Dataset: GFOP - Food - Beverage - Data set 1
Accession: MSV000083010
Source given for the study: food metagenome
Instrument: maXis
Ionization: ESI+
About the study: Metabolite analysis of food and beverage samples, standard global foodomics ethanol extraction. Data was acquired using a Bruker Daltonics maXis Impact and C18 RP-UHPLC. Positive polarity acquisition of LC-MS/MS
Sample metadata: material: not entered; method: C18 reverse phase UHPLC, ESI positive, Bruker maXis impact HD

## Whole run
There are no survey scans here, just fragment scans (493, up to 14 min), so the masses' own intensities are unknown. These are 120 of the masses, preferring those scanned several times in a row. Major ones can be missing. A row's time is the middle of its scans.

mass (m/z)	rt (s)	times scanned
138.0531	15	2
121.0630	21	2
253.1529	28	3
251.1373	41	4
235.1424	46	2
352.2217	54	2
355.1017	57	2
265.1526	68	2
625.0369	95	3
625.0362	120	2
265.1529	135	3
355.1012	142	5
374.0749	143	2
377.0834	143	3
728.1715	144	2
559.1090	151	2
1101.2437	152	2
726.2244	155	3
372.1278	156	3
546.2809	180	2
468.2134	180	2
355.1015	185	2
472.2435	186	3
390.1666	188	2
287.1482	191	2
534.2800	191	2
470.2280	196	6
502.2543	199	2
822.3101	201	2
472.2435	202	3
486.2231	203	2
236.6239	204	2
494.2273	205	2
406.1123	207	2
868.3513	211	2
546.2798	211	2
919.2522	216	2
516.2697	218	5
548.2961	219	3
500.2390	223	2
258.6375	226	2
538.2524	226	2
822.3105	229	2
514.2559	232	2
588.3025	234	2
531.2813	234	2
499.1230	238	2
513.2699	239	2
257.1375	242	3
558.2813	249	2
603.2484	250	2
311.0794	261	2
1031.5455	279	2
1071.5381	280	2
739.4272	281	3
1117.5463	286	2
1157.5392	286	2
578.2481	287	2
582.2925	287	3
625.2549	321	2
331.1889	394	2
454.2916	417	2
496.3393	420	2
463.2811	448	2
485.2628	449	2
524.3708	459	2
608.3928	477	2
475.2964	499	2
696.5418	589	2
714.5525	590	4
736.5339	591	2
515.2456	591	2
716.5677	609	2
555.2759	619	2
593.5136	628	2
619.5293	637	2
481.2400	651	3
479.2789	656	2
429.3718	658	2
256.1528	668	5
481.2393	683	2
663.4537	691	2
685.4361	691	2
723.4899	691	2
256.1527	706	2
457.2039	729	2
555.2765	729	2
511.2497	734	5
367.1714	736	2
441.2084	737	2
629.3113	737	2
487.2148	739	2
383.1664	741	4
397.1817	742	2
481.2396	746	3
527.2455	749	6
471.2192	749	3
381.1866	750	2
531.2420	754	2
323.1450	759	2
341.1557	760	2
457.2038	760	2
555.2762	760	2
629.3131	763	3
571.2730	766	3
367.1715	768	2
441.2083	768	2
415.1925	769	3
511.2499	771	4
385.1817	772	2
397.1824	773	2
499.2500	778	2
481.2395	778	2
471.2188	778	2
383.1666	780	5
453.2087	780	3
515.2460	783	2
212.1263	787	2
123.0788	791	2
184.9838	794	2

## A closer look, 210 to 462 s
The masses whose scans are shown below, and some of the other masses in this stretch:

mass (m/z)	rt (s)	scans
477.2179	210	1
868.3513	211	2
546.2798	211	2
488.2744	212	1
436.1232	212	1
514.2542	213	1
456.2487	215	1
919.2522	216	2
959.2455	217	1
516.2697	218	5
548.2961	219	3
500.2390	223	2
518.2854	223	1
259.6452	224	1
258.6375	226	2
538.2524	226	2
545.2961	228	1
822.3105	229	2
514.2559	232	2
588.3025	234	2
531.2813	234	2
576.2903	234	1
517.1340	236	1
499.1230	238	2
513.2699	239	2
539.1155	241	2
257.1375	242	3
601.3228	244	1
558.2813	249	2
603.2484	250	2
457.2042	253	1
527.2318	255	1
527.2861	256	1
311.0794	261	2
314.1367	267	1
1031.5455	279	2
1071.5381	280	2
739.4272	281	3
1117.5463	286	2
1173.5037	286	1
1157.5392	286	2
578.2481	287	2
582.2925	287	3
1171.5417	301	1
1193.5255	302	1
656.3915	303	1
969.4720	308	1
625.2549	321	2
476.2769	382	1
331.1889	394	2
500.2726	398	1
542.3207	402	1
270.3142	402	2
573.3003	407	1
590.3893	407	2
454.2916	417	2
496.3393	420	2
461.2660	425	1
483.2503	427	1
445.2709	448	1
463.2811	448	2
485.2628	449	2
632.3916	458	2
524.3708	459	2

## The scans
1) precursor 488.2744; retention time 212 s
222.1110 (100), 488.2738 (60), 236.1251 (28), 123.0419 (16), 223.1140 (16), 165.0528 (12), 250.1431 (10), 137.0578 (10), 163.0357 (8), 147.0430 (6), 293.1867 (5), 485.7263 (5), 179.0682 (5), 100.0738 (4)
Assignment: C26H38N3O6+; most likely C26H37N3O6 as [M+H]+. No structure assigned. (p = 0.93). Class: Phenols.
Ranked candidates for C26H37N3O6 [M+H]+: COc1cc(CCC(=O)NCCCCNCCCNC(=O)CCc2ccc(O)c(O)c2)ccc1O (in silico) 0.07; COc1ccc(CCC(=O)NCCCCNCCCNC(=O)CCc2ccc(O)c(O)c2)cc1O (in silico) 0.06; none of these 0.87
Peak assignments: m/z 488.2738 C26H38N3O6+ (precursor); m/z 293.1867 C21H25O+; m/z 250.1431 C14H20NO3+; m/z 236.1251 C13H18NO3+; m/z 222.1110 C12H16NO3+; m/z 179.0682 C10H11O3+; m/z 165.0528 C9H9O3+; m/z 147.0430 C9H7O2+; m/z 137.0578 C8H9O2+; m/z 100.0738 C5H10NO+

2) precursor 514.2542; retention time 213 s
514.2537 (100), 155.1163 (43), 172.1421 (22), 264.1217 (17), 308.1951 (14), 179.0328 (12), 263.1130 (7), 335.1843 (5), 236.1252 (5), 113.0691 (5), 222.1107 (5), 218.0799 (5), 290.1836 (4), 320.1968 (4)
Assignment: C27H36N3O7+; most likely C27H35N3O7 as [M+H]+. No structure assigned. (p = 0.94).
Peak assignments: m/z 514.2537 C27H36N3O7+ (precursor); m/z 290.1836 C16H24N3O2+; m/z 264.1217 C14H18NO4+; m/z 236.1252 C13H18NO3+; m/z 222.1107 C12H16NO3+; m/z 218.0799 C12H12NO3+; m/z 179.0328 C9H7O4+; m/z 172.1421 C8H18N3O+; m/z 155.1163 C8H15N2O+; m/z 113.0691 C5H9N2O+

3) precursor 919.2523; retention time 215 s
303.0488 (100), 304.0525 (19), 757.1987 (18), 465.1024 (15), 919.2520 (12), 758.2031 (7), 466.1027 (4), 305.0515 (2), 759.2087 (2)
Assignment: Tentatively Delphinidin-3-coumaroyl rutinoside-5-glucoside, CC1OC(OCC2OC(Oc3cc4c(OC5OC(CO)C(O)C(O)C5O)cc(O)cc4[o+]c3-c3cc(O)c(O)c(O)c3)C(O)C(O)C2O)C(O)C(O)C1OC(=O)C=Cc1ccc(O)cc1 or a related isomer (C42H47O23, [M]+). (p = 0.54). Class: Flavonoids.
Peak assignments: m/z 303.0488 C15H11O7+

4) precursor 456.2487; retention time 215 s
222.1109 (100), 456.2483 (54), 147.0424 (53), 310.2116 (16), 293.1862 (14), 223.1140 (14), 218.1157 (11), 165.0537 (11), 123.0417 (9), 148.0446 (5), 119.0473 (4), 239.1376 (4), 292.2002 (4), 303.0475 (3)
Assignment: C25H34N3O5+; most likely C25H33N3O5 as [M+H]+. No structure assigned. (p = 0.96).
Ranked candidates for C25H33N3O5 [M+H]+: O=C(C=Cc1ccc(O)cc1)NCCCCNCCCNC(=O)CCc1ccc(O)c(O)c1 (in silico) 0.19; none of these 0.81
Peak assignments: m/z 456.2483 C25H34N3O5+ (precursor); m/z 222.1109 C12H16NO3+; m/z 218.1157 C13H16NO2+; m/z 165.0537 C9H9O3+; m/z 147.0424 C9H7O2+; m/z 119.0473 C8H7O+

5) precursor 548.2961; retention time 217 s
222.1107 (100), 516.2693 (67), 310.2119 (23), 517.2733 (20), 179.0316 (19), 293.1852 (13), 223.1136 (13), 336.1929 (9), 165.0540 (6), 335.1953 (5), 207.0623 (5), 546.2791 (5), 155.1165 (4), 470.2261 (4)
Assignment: Ion formula probably C23H42N5O10+. This scan alone may not settle the call. (p = 0.72).
Peak assignments: m/z 335.1953 C18H27N2O4+; m/z 222.1107 C12H16NO3+; m/z 165.0540 C9H9O3+; m/z 155.1165 C8H15N2O+

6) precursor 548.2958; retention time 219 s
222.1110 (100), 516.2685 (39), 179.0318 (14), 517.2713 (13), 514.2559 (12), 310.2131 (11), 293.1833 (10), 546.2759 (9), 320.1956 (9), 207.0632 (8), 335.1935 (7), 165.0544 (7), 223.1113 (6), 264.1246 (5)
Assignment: C23H42N5O10+; most likely C23H41N5O10 as [M+H]+. No structure assigned. This scan alone may not settle the call. (p = 0.77).
Peak assignments: m/z 335.1935 C18H27N2O4+; m/z 310.2131 C21H28NO+; m/z 293.1833 C16H25N2O3+; m/z 223.1113 C16H15O+; m/z 222.1110 C12H16NO3+; m/z 165.0544 C9H9O3+

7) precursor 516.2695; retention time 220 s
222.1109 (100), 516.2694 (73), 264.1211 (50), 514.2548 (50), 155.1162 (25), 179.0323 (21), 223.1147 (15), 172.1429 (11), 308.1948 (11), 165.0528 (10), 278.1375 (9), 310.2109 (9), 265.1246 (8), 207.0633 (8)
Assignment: C27H38N3O7+; most likely C27H37N3O7 as [M+H]+. No structure assigned. (p = 0.93).
Ranked candidates for C27H37N3O7 [M+H]+: COc1cc(C=CC(=O)NCCCCNCCCNC(=O)CCc2ccc(O)c(O)c2)cc(OC)c1O (in silico) 0.09; COc1cc(C=CC(=O)NCCCNCCCCNC(=O)CCc2ccc(O)c(O)c2)cc(OC)c1O (in silico) 0.08; none of these 0.83
Peak assignments: m/z 516.2694 C27H38N3O7+ (precursor); m/z 278.1375 C15H20NO4+; m/z 264.1211 C14H18NO4+; m/z 222.1109 C12H16NO3+; m/z 207.0633 C11H11O4+; m/z 179.0323 C9H7O4+; m/z 172.1429 C8H18N3O+; m/z 165.0528 C9H9O3+; m/z 155.1162 C8H15N2O+

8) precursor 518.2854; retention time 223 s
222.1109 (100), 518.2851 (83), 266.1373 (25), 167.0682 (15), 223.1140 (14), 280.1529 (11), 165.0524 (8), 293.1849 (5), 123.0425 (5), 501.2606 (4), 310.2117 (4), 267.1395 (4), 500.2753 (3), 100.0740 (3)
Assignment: C27H40N3O7+; most likely C27H39N3O7 as [M+H]+. No structure assigned. (p = 0.94). Class: Phenols.
Ranked candidates for C27H39N3O7 [M+H]+: COc1cc(CCC(=O)NCCCCNCCCNC(=O)CCc2ccc(O)c(O)c2)cc(OC)c1O (in silico) 0.21; none of these 0.79
Peak assignments: m/z 518.2851 C27H40N3O7+ (precursor); m/z 280.1529 C15H22NO4+; m/z 266.1373 C14H20NO4+; m/z 222.1109 C12H16NO3+; m/z 167.0682 C9H11O3+; m/z 165.0524 C9H9O3+

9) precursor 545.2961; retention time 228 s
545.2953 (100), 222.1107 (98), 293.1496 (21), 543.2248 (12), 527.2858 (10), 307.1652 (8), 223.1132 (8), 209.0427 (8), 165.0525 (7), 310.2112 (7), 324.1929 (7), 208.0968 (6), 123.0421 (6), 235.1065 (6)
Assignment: C28H41N4O7+; most likely C28H40N4O7 as [M+H]+. No structure assigned. (p = 0.87).
Peak assignments: m/z 545.2953 C28H41N4O7+ (precursor); m/z 527.2858 C28H39N4O6+ (H2O lost); m/z 324.1929 C21H26NO2+; m/z 235.1065 C12H15N2O3+; m/z 222.1107 C12H16NO3+; m/z 165.0525 C9H9O3+

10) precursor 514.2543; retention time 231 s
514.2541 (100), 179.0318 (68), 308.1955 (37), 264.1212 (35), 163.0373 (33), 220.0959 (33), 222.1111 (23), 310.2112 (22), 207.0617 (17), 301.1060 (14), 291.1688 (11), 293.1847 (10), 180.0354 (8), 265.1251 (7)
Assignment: Ion formula probably C27H36N3O7+. Another ion of the same compound would help confirm this. (p = 0.58).
Peak assignments: m/z 514.2541 C27H36N3O7+ (precursor); m/z 301.1060 C17H17O5+; m/z 264.1212 C14H18NO4+; m/z 222.1111 C12H16NO3+; m/z 220.0959 C12H14NO3+; m/z 179.0318 C9H7O4+; m/z 163.0373 C9H7O3+

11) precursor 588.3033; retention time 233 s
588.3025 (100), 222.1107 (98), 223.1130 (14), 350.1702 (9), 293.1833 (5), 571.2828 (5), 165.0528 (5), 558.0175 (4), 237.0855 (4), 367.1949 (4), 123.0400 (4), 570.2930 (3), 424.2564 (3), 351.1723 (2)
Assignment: Tentatively CC(C)C(NC(=O)C1CCCN1)C(=O)NC(CCC(=O)O)C(=O)N1CCCC1C(=O)NC(Cc1ccccc1)C(=O)O or a related isomer (C29H41N5O8, [M+H]+). This scan alone may not settle the call. (p = 0.59).
Peak assignments: m/z 588.3025 C29H42N5O8+ (precursor); m/z 293.1833 C16H25N2O3+; m/z 237.0855 C11H13N2O4+; m/z 222.1107 C12H16NO3+; m/z 165.0528 C9H9O3+

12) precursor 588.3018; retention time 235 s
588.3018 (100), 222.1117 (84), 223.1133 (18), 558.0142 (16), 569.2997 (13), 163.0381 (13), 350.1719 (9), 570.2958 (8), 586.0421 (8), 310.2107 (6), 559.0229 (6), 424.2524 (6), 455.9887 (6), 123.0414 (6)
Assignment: Tentatively CC(C)C(NC(=O)C1CCCN1)C(=O)NC(CCC(=O)O)C(=O)N1CCCC1C(=O)NC(Cc1ccccc1)C(=O)O or a related isomer (C29H41N5O8, [M+H]+). (p = 0.69). Class: Polypeptides. This scan alone may not settle the call.
Peak assignments: m/z 588.3018 C29H42N5O8+ (precursor); m/z 350.1719 C22H24NO3+; m/z 222.1117 C12H16NO3+; m/z 163.0381 C9H7O3+

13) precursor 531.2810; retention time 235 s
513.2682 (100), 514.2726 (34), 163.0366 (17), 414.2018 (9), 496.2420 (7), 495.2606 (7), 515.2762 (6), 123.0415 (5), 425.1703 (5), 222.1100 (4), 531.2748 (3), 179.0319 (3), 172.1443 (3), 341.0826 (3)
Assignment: Ion formula probably C27H39N4O7+. Another ion of the same compound would help confirm this. (p = 0.60).
Peak assignments: m/z 531.2748 C27H39N4O7+ (precursor); m/z 513.2682 C27H37N4O6+ (H2O lost); m/z 496.2420 C27H34N3O6+ (H2O + NH3 lost); m/z 495.2606 C27H35N4O5+ (2 H2O lost); m/z 163.0366 C9H7O3+

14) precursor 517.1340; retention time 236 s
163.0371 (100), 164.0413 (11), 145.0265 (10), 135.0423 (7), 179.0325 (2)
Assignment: [M+H]+ of C25H24O12: Isochlorogenic acid A, O=C(C=Cc1ccc(O)c(O)c1)OC1CC(O)(C(=O)O)CC(OC(=O)C=Cc2ccc(O)c(O)c2)C1O, or an isomer much like it. (p = 0.94). Class: Organooxygen compounds.
Ranked candidates for C25H24O12 [M+H]+: Isochlorogenic acid A, O=C(C=Cc1ccc(O)c(O)c1)OC1CC(O)(C(=O)O)CC(OC(=O)C=Cc2ccc(O)c(O)c2)C1O 0.42; 3,4-di-O-caffeoylquinic acid, O=C(C=Cc1ccc(O)c(O)c1)OC1CC(O)(C(=O)O)CC(O)C1OC(=O)C=Cc1ccc(O)c(O)c1 0.17; Cynarin, O=C(C=Cc1ccc(O)c(O)c1)OC1CC(OC(=O)C=Cc2ccc(O)c(O)c2)(C(=O)O)CC(O)C1O 0.13; 1,4-Dicaffeoylquinic acid, O=C(C=Cc1ccc(O)c(O)c1)OC1C(O)CC(OC(=O)C=Cc2ccc(O)c(O)c2)(C(=O)O)CC1O 0.06; none of these 0.22
Peak assignments: m/z 163.0371 C9H7O3+; m/z 145.0265 C9H5O2+; m/z 135.0423 C8H7O2+

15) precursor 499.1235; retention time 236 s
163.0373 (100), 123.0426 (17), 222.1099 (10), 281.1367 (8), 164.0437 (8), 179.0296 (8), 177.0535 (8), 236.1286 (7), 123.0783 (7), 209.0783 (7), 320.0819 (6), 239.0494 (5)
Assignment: Ion formula probably C25H23O11+. (p = 0.82).
Peak assignments: m/z 177.0535 C10H9O3+; m/z 163.0373 C9H7O3+; m/z 123.0783 C8H11O+

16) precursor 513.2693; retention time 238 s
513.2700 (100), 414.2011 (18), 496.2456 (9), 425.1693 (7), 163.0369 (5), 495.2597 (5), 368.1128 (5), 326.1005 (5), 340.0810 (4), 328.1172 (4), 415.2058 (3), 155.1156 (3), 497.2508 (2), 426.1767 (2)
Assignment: C27H37N4O6+; most likely C27H36N4O6 as [M+H]+. No structure assigned. (p = 0.74).
Peak assignments: m/z 513.2700 C27H37N4O6+ (precursor); m/z 495.2597 C27H35N4O5+ (H2O lost); m/z 425.1693 C23H25N2O6+ (C4H12N2 lost); m/z 368.1128 C20H18NO6+; m/z 340.0810 C18H14NO6+; m/z 328.1172 C18H18NO5+; m/z 326.1005 C18H16NO5+; m/z 163.0369 C9H7O3+; m/z 155.1156 C8H15N2O+

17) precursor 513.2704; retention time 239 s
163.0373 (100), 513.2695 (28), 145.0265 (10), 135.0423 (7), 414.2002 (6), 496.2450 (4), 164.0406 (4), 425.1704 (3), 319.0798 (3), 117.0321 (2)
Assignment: Ion formula probably C27H37N4O6+. (p = 0.70).
Ranked candidates for C27H36N4O6 [M+H]+: NCCCNCCCCN(CCNC(=O)C=Cc1ccc(O)c(O)c1)C(=O)C=Cc1ccc(O)c(O)c1 (in silico) 0.09; NCCCNCCCNCCCN(C(=O)C=Cc1ccc(O)c(O)c1)C(=O)C=Cc1ccc(O)c(O)c1 (in silico) 0.03; none of these 0.88
Peak assignments: m/z 513.2695 C27H37N4O6+ (precursor); m/z 414.2002 C22H28N3O5+ (C5H9NO lost); m/z 163.0373 C9H7O3+; m/z 145.0265 C9H5O2+; m/z 135.0423 C8H7O2+

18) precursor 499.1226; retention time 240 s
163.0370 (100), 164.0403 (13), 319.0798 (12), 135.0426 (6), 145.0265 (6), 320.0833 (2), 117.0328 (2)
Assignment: [M+H-H2O]+ of C25H24O12; best candidate, uncertain: Isochlorogenic acid A, O=C(C=Cc1ccc(O)c(O)c1)OC1CC(O)(C(=O)O)CC(OC(=O)C=Cc2ccc(O)c(O)c2)C1O. (p = 0.58). Class: Organooxygen compounds.
Ranked candidates: Isochlorogenic acid A, O=C(C=Cc1ccc(O)c(O)c1)OC1CC(O)(C(=O)O)CC(OC(=O)C=Cc2ccc(O)c(O)c2)C1O as [M+H-H2O]+ 0.58; 3,4-di-O-caffeoylquinic acid, O=C(C=Cc1ccc(O)c(O)c1)OC1CC(O)(C(=O)O)CC(O)C1OC(=O)C=Cc1ccc(O)c(O)c1 as [M+H-H2O]+ 0.06; Cynarin, O=C(C=Cc1ccc(O)c(O)c1)OC1CC(OC(=O)C=Cc2ccc(O)c(O)c2)(C(=O)O)CC(O)C1O as [M+H-H2O]+ 0.06; 3,4-Dicaffeoyl-1,5-quinolactone, O=C(C=Cc1ccc(O)c(O)c1)OC1CC2(O)CC(OC2=O)C1OC(=O)C=Cc1ccc(O)c(O)c1 as [M+H]+ 0.05; none of these 0.25
Peak assignments: m/z 319.0798 C16H15O7+; m/z 163.0370 C9H7O3+; m/z 145.0265 C9H5O2+; m/z 135.0426 C8H7O2+

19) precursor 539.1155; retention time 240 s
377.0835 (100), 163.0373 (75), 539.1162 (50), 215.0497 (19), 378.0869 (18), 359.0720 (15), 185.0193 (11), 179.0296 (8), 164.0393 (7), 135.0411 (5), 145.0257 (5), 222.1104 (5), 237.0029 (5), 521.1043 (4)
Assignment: Appears at about the same time as scan 14, and the two masses fit one molecule, C25H24O12, as [M+H]+ there and [M+Na]+ here. [M+Na]+ of C25H24O12: Isochlorogenic acid A, O=C(C=Cc1ccc(O)c(O)c1)OC1CC(O)(C(=O)O)CC(OC(=O)C=Cc2ccc(O)c(O)c2)C1O, or an isomer much like it. (p = 0.97).
Ranked candidates for C25H24O12 [M+Na]+: Isochlorogenic acid A, O=C(C=Cc1ccc(O)c(O)c1)OC1CC(O)(C(=O)O)CC(OC(=O)C=Cc2ccc(O)c(O)c2)C1O 0.22; O=C(C=Cc1ccc(O)c(O)c1)OC1CC(OC(=O)C=Cc2ccc(O)c(O)c2)C(O)C(O)(C(=O)O)C1 0.12; 1,4-Dicaffeoylquinic acid, O=C(C=Cc1ccc(O)c(O)c1)OC1C(O)CC(OC(=O)C=Cc2ccc(O)c(O)c2)(C(=O)O)CC1O 0.09; O=C(C=Cc1ccc(O)c(O)c1)OC1CCC(OC(=O)C=Cc2ccc(O)c(O)c2)(C(=O)O)C(O)C1O 0.06; O=C(C=Cc1ccc(O)c(O)c1)OC1CC(O)(C(=O)O)CC(O)C1OC(=O)C=Cc1cccc(O)c1O 0.05; none of these 0.46
Peak assignments: m/z 539.1162 C25H24NaO12+ (precursor); m/z 521.1043 C25H22NaO11+ (H2O lost); m/z 215.0497 C7H12NaO6+; m/z 179.0296 C7H8NaO4+; m/z 163.0373 C9H7O3+

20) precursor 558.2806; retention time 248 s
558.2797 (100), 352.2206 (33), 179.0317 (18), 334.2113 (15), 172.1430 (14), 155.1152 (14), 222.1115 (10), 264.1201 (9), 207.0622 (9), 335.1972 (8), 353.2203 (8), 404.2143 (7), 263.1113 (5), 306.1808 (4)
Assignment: C29H40N3O8+; most likely C29H39N3O8 as [M+H]+. No structure assigned. (p = 0.72).
Ranked candidates for C29H39N3O8 [M+H]+: N(1),N(8)-bis(sinapoyl)-spermidine, COc1cc(C=CC(=O)NCCCCNCCCNC(=O)C=Cc2cc(OC)c(O)c(OC)c2)cc(OC)c1O 0.46; COc1cc(C=CC(=O)NCCCN(CCCCN)C(=O)C=Cc2cc(OC)c(O)c(OC)c2)cc(OC)c1O 0.07; COc1cc(C=CC(=O)NCCCCN(CCCN)C(=O)C=Cc2cc(OC)c(O)c(OC)c2)cc(OC)c1O 0.05; COc1cc(C=CC(=O)N(CCCCNCCCN)C(=O)C=Cc2cc(OC)c(O)c(OC)c2)cc(OC)c1O 0.05; COc1cc(C=CC(=O)N(CCCNCCCCN)C(=O)C=Cc2cc(OC)c(O)c(OC)c2)cc(OC)c1O 0.04; none of these 0.33
Peak assignments: m/z 558.2797 C29H40N3O8+ (precursor); m/z 335.1972 C23H27O2+; m/z 264.1201 C14H18NO4+; m/z 263.1113 C11H19O7+; m/z 222.1115 C12H16NO3+; m/z 207.0622 C11H11O4+; m/z 179.0317 C9H7O4+; m/z 172.1430 C8H18N3O+; m/z 155.1152 C8H15N2O+

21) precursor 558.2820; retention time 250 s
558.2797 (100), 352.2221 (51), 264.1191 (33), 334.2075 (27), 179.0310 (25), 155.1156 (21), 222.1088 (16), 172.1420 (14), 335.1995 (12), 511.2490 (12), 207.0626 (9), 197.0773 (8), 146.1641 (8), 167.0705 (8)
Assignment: C29H40N3O8+; most likely C29H39N3O8 as [M+H]+. No structure assigned. (p = 0.75).
Ranked candidates for C29H39N3O8 [M+H]+: N(1),N(8)-bis(sinapoyl)-spermidine, COc1cc(C=CC(=O)NCCCCNCCCNC(=O)C=Cc2cc(OC)c(O)c(OC)c2)cc(OC)c1O 0.46; COc1cc(C=CC(=O)NCCCN(CCCCN)C(=O)C=Cc2cc(OC)c(O)c(OC)c2)cc(OC)c1O 0.07; COc1cc(C=CC(=O)NCCCCN(CCCN)C(=O)C=Cc2cc(OC)c(O)c(OC)c2)cc(OC)c1O 0.05; COc1cc(C=CC(=O)N(CCCCNCCCN)C(=O)C=Cc2cc(OC)c(O)c(OC)c2)cc(OC)c1O 0.05; COc1cc(C=CC(=O)N(CCCNCCCCN)C(=O)C=Cc2cc(OC)c(O)c(OC)c2)cc(OC)c1O 0.04; none of these 0.33
Peak assignments: m/z 558.2797 C29H40N3O8+ (precursor); m/z 334.2075 C18H28N3O3+; m/z 207.0626 C11H11O4+; m/z 179.0310 C9H7O4+; m/z 172.1420 C8H18N3O+; m/z 155.1156 C8H15N2O+; m/z 146.1641 C7H20N3+

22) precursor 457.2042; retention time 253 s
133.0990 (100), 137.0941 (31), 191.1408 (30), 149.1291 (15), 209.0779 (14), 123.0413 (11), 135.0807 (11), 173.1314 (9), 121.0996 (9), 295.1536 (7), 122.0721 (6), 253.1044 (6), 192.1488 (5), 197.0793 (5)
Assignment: C22H33O10+; most likely C22H32O10 as [M+H]+. No structure assigned. (p = 0.93).
Ranked candidates for C22H32O10 [M+H]+: CC1=CC(=O)CC(C)(C)C1C=CC(C)OC1OC(COC(=O)CC(=O)O)C(O)C(O)C1O (in silico) 0.21; none of these 0.79
Peak assignments: m/z 295.1536 C16H23O5+; m/z 253.1044 C13H17O5+; m/z 197.0793 C10H13O4+; m/z 191.1408 C13H19O+; m/z 173.1314 C13H17+; m/z 149.1291 C11H17+; m/z 137.0941 C9H13O+; m/z 135.0807 C9H11O+; m/z 133.0990 C10H13+; m/z 121.0996 C9H13+

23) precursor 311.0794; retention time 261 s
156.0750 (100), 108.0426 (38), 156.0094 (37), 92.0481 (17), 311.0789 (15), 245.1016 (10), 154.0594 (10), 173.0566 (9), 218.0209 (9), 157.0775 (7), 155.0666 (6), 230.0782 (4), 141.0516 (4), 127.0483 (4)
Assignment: [M+H]+ of C12H14N4O4S; best candidate, uncertain: Sulfadimethoxine, COc1cc(NS(=O)(=O)c2ccc(N)cc2)nc(OC)n1. (p = 0.68). Class: Benzene and substituted derivatives. This scan alone may not settle the call.
Ranked candidates for C12H14N4O4S [M+H]+: Sulfadimethoxine, COc1cc(NS(=O)(=O)c2ccc(N)cc2)nc(OC)n1 0.68; sulphamoprine, COc1cc(OC)nc(NS(=O)(=O)c2ccc(N)cc2)n1 0.08; Sulfadoxine, COc1ncnc(NS(=O)(=O)c2ccc(N)cc2)c1OC 0.04; none of these 0.20
Peak assignments: m/z 311.0789 C12H15N4O4S+ (precursor); m/z 245.1016 C12H13N4O2+ (H2O2S lost); m/z 218.0209 C6H8N3O4S+ (C6H7N lost); m/z 156.0750 C6H10N3O2+; m/z 156.0094 C6H6NO2S+; m/z 154.0594 C6H8N3O2+; m/z 108.0426 C6H6NO+; m/z 92.0481 C6H6N+

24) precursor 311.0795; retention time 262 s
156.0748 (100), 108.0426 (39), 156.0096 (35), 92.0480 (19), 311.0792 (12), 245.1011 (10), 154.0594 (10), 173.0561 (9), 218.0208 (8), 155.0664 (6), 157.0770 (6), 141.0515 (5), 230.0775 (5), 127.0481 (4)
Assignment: [M+H]+ of C12H14N4O4S; best candidate, uncertain: Sulfadimethoxine, COc1cc(NS(=O)(=O)c2ccc(N)cc2)nc(OC)n1. This scan alone may not settle the call. (p = 0.63).
Ranked candidates for C12H14N4O4S [M+H]+: Sulfadimethoxine, COc1cc(NS(=O)(=O)c2ccc(N)cc2)nc(OC)n1 0.63; sulphamoprine, COc1cc(OC)nc(NS(=O)(=O)c2ccc(N)cc2)n1 0.07; Sulfadoxine, COc1ncnc(NS(=O)(=O)c2ccc(N)cc2)c1OC 0.04; none of these 0.26
Peak assignments: m/z 311.0792 C12H15N4O4S+ (precursor); m/z 245.1011 C12H13N4O2+ (H2O2S lost); m/z 218.0208 C6H8N3O4S+ (C6H7N lost); m/z 156.0748 C6H10N3O2+; m/z 156.0096 C6H6NO2S+; m/z 154.0594 C6H8N3O2+; m/z 108.0426 C6H6NO+; m/z 92.0480 C6H6N+

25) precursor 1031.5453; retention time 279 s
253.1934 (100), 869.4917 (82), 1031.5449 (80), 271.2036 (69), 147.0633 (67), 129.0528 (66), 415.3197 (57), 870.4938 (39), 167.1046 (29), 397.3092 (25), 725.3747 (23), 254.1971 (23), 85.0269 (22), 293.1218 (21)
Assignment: Ion formula C51H83O21+; adduct and structure open. (p = 1.00). Class: Steroids and steroid derivatives.
Peak assignments: m/z 415.3197 C27H43O3+; m/z 397.3092 C27H41O2+; m/z 293.1218 C12H21O8+; m/z 271.2036 C19H27O+; m/z 253.1934 C19H25+; m/z 167.1046 C10H15O2+; m/z 147.0633 C6H11O4+; m/z 129.0528 C6H9O3+; m/z 85.0269 C4H5O2+

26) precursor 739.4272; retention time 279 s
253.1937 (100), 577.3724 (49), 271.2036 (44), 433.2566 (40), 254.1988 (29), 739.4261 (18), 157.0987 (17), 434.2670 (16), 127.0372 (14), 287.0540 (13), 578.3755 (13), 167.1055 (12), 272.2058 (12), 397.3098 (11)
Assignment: Tentatively CC(CCC1(O)OC2CC3C4CC=C5CC(OC6OC(CO)C(O)C(O)C6O)CCC5(C)C4CCC3(C)C2C1C)COC1OC(CO)C(O)C(O)C1O or a related isomer (C39H64O14, [M+H-H2O]+). (p = 0.51). Class: Steroids and steroid derivatives.
Ranked candidates: CC(CCC1(O)OC2CC3C4CC=C5CC(OC6OC(CO)C(O)C(O)C6O)CCC5(C)C4CCC3(C)C2C1C)COC1OC(CO)C(O)C(O)C1O as [M+H-H2O]+ 0.13; Funkioside C, CC1CCC2(OC1)OC1CC3C4CC=C5CC(OC6OC(CO)C(OC7OC(CO)C(O)C(O)C7O)C(O)C6O)CCC5(C)C4CCC3(C)C1C2C as [M+H]+ 0.13; Melongoside F, CC1CCC2(OC1)OC1CC3C4CC=C5CC(OC6OC(CO)C(O)C(O)C6OC6OC(CO)C(O)C(O)C6O)CCC5(C)C4CCC3(C)C1C2C as [M+H]+ 0.07; CC1CCC2(OC1)OC1CC3C4CC=C5CC(OC6OC(CO)C(O)C(OC7OC(CO)C(O)C(O)C7O)C6O)CCC5(C)C4CCC3(C)C1C2C as [M+H]+ 0.04; none of these 0.63
Peak assignments: m/z 739.4261 C39H63O13+ (precursor); m/z 577.3724 C33H53O8+; m/z 433.2566 C25H37O6+; m/z 397.3098 C27H41O2+; m/z 287.0540 C15H11O6+; m/z 271.2036 C19H27O+; m/z 253.1937 C19H25+; m/z 167.1055 C10H15O2+; m/z 157.0987 C12H13+; m/z 127.0372 C6H7O3+

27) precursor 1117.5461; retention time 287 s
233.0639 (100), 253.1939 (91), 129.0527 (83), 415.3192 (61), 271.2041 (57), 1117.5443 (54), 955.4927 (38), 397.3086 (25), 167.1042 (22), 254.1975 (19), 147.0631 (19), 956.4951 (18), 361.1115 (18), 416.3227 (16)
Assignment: C54H85O24+; most likely C54H84O24 as [M+H]+. No structure assigned. (p = 0.71). Class: Steroids and steroid derivatives.
Peak assignments: m/z 1117.5443 C54H85O24+ (precursor); m/z 415.3192 C27H43O3+; m/z 397.3086 C27H41O2+; m/z 361.1115 C15H21O10+; m/z 271.2041 C19H27O+; m/z 253.1939 C19H25+; m/z 233.0639 C9H13O7+; m/z 167.1042 C10H15O2+; m/z 147.0631 C6H11O4+; m/z 129.0527 C6H9O3+

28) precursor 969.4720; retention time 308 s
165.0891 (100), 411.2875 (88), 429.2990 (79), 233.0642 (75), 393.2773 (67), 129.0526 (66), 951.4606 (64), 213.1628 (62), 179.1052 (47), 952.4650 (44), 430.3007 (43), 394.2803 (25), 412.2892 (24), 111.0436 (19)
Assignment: C48H73O20+; most likely C48H72O20 as [M+H]+. No structure assigned. (p = 0.80). Class: Steroids and steroid derivatives.
Peak assignments: m/z 429.2990 C27H41O4+; m/z 233.0642 C9H13O7+; m/z 213.1628 C16H21+; m/z 179.1052 C11H15O2+; m/z 165.0891 C10H13O2+; m/z 129.0526 C6H9O3+; m/z 111.0436 C6H7O2+

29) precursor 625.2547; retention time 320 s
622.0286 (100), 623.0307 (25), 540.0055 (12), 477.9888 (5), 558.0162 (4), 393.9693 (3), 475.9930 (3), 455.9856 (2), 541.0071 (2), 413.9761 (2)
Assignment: Ion formula probably C36H37N2O8+. This scan alone may not settle the call. Some main peaks are unassigned, so the spectrum may be mixed.

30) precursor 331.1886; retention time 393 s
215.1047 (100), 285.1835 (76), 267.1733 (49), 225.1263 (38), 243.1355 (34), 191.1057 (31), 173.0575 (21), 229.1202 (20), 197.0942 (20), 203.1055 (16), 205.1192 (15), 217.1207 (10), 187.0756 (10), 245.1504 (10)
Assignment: Ion formula probably C20H27O4+. This scan alone may not settle the call. (p = 0.68).
Ranked candidates for C20H26O4 [M+H]+: Carnosol, CC(C)c1cc2c(c(O)c1O)C13CCCC(C)(C)C1CC2OC3=O 0.33; CC(C)c1cc(O)c2c(c1O)C1CC3C(C)(C)CCCC23C(=O)O1 0.04; CC(C)c1cc2c(c(O)c1O)C1C3CCC(C)(C)C1CC2OC3=O 0.03; none of these 0.60
Peak assignments: m/z 285.1835 C19H25O2+ (CH2O2 lost); m/z 267.1733 C19H23O+ (CH2O2 + H2O lost); m/z 245.1504 C16H21O2+ (C4H6O2 lost); m/z 243.1355 C16H19O2+ (C4H8O2 lost); m/z 229.1202 C15H17O2+; m/z 225.1263 C16H17O+; m/z 217.1207 C14H17O2+; m/z 215.1047 C14H15O2+; m/z 205.1192 C13H17O2+; m/z 203.1055 C13H15O2+; m/z 197.0942 C14H13O+; m/z 191.1057 C12H15O2+; m/z 187.0756 C12H11O2+; m/z 173.0575 C11H9O2+

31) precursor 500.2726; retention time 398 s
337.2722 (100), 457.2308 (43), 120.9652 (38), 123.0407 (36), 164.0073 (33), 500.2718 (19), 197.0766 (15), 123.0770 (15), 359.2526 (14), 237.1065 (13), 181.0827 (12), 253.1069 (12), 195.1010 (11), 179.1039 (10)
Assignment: A weak lead: LPE 18:2, C23H44NO7P, [M+Na]+. (p = 0.56).
Peak assignments: m/z 500.2718 C23H44NNaO7P+ (precursor); m/z 457.2308 C21H39NaO7P+ (C2H5N lost); m/z 359.2526 C21H36NaO3+; m/z 337.2722 C21H37O3+; m/z 195.1010 C11H15O3+; m/z 123.0770 C6H12NaO+

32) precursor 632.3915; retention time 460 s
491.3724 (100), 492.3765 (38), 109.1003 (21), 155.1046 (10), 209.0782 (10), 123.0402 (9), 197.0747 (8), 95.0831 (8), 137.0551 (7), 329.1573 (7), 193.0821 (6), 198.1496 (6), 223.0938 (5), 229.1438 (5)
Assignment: Ion formula probably C32H59NO9P+.
Peak assignments: m/z 491.3724 C30H51O5+; m/z 223.0938 C12H15O4+; m/z 193.0821 C11H13O3+; m/z 155.1046 C9H15O2+; m/z 109.1003 C8H13+; m/z 95.0831 C7H11+

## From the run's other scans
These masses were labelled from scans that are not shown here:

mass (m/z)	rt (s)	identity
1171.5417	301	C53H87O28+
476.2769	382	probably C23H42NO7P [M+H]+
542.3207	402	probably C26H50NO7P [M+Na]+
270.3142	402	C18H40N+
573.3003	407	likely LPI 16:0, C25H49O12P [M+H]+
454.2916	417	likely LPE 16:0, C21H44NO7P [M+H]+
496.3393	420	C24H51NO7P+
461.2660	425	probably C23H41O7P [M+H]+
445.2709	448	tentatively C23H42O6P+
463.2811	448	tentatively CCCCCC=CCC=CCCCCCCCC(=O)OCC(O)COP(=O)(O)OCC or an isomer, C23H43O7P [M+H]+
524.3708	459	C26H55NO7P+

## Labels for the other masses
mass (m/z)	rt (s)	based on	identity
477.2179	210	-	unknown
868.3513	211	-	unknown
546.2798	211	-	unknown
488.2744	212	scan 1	probably C26H37N3O6 [M+H]+
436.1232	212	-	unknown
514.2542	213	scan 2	probably C27H35N3O7 [M+H]+
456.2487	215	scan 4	probably C25H33N3O5 [M+H]+
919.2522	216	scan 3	tentatively Delphinidin-3-coumaroyl rutinoside-5-glucoside or an isomer, C42H47O23 [M]+
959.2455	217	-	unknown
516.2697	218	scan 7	probably C27H37N3O7 [M+H]+
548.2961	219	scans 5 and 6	probably C23H41N5O10 [M+H]+
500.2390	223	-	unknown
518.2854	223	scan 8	probably C27H39N3O7 [M+H]+
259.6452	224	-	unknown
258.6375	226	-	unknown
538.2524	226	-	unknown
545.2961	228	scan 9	probably C28H40N4O7 [M+H]+
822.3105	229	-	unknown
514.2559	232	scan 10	tentatively C27H36N3O7+
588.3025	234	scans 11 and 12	tentatively CC(C)C(NC(=O)C1CCCN1)C(=O)NC(CCC(=O)O)C(=O)N1CCCC1C(=O)NC(Cc1ccccc1)C(=O)O or an isomer, C29H41N5O8 [M+H]+
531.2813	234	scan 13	tentatively C27H39N4O7+
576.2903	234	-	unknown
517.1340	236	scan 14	Isochlorogenic acid A or an isomer, C25H24O12 [M+H]+
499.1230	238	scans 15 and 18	tentatively Isochlorogenic acid A, C25H24O12 [M+H-H2O]+
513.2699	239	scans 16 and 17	probably C27H36N4O6 [M+H]+
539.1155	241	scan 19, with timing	probably [M+Na]+ of the molecule that gives 517.1340 (Isochlorogenic acid A or an isomer)
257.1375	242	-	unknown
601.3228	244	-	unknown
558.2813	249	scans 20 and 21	probably C29H39N3O8 [M+H]+
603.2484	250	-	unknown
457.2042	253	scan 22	probably C22H32O10 [M+H]+
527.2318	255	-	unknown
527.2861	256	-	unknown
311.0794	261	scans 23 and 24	tentatively Sulfadimethoxine, C12H14N4O4S [M+H]+, often an added standard
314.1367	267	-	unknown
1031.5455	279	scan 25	C51H83O21+
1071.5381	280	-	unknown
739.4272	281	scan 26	tentatively CC(CCC1(O)OC2CC3C4CC=C5CC(OC6OC(CO)C(O)C(O)C6O)CCC5(C)C4CCC3(C)C2C1C)COC1OC(CO)C(O)C(O)C1O or an isomer, C39H64O14 [M+H-H2O]+
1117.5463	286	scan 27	probably C54H84O24 [M+H]+
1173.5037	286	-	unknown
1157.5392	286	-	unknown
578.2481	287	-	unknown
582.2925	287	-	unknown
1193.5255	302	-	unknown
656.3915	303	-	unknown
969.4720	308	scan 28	probably C48H72O20 [M+H]+
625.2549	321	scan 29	tentatively C36H37N2O8+ (the spectrum may be mixed)
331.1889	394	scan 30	tentatively C20H27O4+
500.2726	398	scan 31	tentatively LPE 18:2, C23H44NO7P [M+Na]+
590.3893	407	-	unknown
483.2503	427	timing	probably [M+Na]+ of the molecule that gives 461.2660 (C23H41O7P)
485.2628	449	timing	probably [M+Na]+ of the molecule that gives 463.2811 (tentatively CCCCCC=CCC=CCCCCCCCC(=O)OCC(O)COP(=O)(O)OCC or an isomer)
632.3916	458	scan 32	tentatively C32H59NO9P+

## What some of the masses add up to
- At 236 s, 2 masses probably come from one molecule, Isochlorogenic acid A or an isomer (C25H24O12): 517.1340 [M+H]+ and 539.1155 [M+Na]+.
- At 425 s, 2 masses probably come from one molecule, C23H41O7P: 461.2660 [M+H]+ and 483.2503 [M+Na]+.
- At 448 s, 2 masses probably come from one molecule, tentatively CCCCCC=CCC=CCCCCCCCC(=O)OCC(O)COP(=O)(O)OCC or an isomer (C23H43O7P): 463.2811 [M+H]+ and 485.2628 [M+Na]+.